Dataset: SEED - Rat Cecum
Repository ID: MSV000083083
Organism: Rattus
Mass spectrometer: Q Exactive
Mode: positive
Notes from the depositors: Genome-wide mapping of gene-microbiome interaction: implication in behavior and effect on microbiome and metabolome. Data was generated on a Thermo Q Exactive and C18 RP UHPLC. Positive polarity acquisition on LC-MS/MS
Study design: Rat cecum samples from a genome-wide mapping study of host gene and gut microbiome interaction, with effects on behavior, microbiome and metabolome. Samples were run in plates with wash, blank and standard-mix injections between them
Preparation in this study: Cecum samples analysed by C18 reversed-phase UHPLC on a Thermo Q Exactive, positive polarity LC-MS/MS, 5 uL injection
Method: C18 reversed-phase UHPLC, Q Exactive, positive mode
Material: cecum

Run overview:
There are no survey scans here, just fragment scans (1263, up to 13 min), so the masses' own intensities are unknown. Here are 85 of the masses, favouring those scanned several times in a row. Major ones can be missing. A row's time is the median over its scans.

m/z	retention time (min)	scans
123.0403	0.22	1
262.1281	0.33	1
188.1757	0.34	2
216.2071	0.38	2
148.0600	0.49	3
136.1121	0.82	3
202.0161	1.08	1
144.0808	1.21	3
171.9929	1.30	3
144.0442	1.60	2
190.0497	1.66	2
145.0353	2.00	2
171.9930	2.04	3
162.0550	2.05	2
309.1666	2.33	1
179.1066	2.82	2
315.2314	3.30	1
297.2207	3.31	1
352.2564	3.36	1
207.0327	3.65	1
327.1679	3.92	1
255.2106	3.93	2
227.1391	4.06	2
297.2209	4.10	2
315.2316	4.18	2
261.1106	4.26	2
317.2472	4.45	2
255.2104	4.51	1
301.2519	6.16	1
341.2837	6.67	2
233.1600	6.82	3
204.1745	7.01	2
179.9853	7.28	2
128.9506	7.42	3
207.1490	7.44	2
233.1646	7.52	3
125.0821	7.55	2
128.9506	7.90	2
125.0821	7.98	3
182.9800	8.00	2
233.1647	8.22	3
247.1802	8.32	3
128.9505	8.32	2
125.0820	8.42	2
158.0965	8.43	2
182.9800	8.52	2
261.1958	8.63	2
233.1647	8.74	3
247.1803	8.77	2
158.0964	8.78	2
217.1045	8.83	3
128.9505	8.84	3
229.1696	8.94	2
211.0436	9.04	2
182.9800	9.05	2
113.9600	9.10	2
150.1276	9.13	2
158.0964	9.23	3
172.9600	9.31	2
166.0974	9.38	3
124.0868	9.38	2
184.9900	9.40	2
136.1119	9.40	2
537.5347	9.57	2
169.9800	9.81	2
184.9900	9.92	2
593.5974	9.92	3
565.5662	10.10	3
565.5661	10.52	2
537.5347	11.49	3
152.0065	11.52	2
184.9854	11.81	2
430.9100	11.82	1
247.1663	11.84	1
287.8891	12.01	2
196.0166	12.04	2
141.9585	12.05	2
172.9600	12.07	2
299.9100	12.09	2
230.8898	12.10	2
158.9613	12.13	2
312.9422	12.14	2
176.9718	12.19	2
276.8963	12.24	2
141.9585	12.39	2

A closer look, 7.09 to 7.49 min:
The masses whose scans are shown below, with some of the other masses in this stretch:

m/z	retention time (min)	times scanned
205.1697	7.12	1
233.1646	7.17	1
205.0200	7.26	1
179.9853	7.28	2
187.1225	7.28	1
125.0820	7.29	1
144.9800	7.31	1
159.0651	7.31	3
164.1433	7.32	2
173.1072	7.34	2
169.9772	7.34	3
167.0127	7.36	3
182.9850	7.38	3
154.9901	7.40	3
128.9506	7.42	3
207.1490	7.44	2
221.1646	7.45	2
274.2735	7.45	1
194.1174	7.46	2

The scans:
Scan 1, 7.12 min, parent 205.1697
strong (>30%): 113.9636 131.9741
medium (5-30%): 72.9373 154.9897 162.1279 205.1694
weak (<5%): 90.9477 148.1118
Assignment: Tentative composition C13H21N2+. The call may need more than this one scan. Some main peaks are unassigned, so the spectrum may be mixed.

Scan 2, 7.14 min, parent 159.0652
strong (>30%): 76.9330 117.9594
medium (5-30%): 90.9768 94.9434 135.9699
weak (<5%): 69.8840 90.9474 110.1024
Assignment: Likely inorganic or metal-containing ion.

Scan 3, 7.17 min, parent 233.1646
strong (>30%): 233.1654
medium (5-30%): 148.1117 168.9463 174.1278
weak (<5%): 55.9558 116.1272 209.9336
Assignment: Ion formula C14H21N2O+; adduct and structure open. This scan alone may not settle the call.
Chance of each structure for C14H20N2O [M+H]+: 0.06 N-(1-benzylpiperidin-4-yl)acetamide, CC(=O)NC1CCN(Cc2ccccc2)CC1; 0.05 N-[(4-phenylpiperidin-4-yl)methyl]acetamide, CC(=O)NCC1(c2ccccc2)CCNCC1; 0.89 something else
Annotated peaks: 233.1654 precursor; 174.1278 C12H16N+; 148.1117 C10H14N+

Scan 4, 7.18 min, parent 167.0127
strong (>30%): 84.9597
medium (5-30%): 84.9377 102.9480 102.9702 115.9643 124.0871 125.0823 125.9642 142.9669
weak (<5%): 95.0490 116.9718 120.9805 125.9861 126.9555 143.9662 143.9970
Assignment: Likely inorganic or metal-containing ion.

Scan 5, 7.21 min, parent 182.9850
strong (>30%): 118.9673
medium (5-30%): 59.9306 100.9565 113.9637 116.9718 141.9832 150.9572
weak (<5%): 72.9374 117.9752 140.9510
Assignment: Likely inorganic or metal-containing ion.

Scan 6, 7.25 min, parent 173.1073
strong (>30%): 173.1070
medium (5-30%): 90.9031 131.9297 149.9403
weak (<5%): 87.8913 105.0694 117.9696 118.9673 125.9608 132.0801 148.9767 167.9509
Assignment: Likely inorganic or metal-containing ion.

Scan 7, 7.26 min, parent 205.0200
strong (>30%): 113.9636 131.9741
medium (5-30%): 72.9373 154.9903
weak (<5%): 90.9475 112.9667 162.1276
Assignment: Likely inorganic or metal-containing ion.

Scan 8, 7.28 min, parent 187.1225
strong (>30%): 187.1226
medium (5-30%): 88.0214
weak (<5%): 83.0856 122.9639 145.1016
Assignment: Tentative composition C12H15N2+. This scan alone may not settle the call.

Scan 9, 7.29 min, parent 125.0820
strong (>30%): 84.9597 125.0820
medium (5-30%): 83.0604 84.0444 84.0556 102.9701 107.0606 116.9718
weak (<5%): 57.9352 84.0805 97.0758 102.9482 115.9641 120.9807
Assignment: Ion C5H9N4+, likely [M+H]+ of C5H8N4; structure open.

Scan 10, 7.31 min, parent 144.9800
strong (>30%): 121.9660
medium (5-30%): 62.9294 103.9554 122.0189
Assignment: Likely inorganic or metal-containing ion. This scan alone may not settle the call.

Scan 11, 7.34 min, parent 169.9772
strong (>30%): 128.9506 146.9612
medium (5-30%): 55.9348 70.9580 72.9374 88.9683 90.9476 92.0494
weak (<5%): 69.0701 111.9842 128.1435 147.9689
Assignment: Likely inorganic or metal-containing ion.

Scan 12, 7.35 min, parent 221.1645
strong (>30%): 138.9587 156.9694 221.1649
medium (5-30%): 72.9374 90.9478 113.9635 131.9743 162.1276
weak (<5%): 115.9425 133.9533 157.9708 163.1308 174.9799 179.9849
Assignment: Likely inorganic or metal-containing ion.

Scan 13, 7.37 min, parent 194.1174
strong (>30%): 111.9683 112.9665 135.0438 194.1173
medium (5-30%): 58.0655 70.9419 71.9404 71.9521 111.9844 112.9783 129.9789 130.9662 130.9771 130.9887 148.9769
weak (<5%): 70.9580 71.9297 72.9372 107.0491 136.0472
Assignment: Ion C11H16NO2+, likely [M]+ of C11H16NO2; structure open.

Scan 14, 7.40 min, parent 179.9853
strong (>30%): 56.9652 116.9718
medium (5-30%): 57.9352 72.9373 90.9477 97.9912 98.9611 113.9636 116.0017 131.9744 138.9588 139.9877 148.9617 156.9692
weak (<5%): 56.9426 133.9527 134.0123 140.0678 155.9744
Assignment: Likely inorganic or metal-containing ion.

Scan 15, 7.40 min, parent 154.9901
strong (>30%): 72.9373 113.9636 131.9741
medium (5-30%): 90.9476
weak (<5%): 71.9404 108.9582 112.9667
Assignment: Likely inorganic or metal-containing ion.

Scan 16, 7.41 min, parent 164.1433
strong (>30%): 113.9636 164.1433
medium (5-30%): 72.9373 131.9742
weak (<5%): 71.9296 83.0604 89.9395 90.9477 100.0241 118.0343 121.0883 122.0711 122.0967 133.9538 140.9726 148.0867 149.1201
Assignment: Likely inorganic or metal-containing ion.

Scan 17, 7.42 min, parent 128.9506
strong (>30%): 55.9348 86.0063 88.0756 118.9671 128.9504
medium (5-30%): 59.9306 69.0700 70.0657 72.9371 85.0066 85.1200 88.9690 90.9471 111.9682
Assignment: Probably not a sample metabolite as such: iron adduct ion, FeC2H3NO2+. This scan alone may not settle the call.

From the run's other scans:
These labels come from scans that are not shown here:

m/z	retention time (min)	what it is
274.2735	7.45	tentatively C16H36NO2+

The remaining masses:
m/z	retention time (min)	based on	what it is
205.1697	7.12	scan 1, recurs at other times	tentatively C13H21N2+ (the spectrum may be mixed) (perhaps background, or a peak's tail)
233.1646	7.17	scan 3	probably C14H21N2O+
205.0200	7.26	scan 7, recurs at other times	probably an inorganic or metal-containing ion (perhaps background, or a peak's tail)
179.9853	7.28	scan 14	probably an inorganic or metal-containing ion
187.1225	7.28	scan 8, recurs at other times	tentatively C12H15N2+ (perhaps background, or a peak's tail)
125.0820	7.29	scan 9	probably C5H8N4 [M+H]+
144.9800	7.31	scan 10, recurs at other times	probably an inorganic or metal-containing ion (perhaps background, or a peak's tail)
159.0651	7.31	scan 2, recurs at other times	probably an inorganic or metal-containing ion (perhaps background, or a peak's tail)
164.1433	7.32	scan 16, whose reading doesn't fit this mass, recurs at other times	unlabelled (perhaps background, or a peak's tail)
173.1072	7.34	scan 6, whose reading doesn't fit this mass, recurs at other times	unlabelled (perhaps background, or a peak's tail)
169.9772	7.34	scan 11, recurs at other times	probably an inorganic or metal-containing ion (perhaps background, or a peak's tail)
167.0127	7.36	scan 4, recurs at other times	probably an inorganic or metal-containing ion (perhaps background, or a peak's tail)
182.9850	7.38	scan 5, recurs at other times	probably an inorganic or metal-containing ion (perhaps background, or a peak's tail)
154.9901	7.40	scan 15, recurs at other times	probably an inorganic or metal-containing ion (perhaps background, or a peak's tail)
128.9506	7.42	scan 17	probably an iron adduct ion
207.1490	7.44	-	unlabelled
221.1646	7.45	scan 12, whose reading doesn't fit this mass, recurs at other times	unlabelled (perhaps background, or a peak's tail)
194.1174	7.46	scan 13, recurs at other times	probably C11H16NO2 [M]+ (perhaps background, or a peak's tail)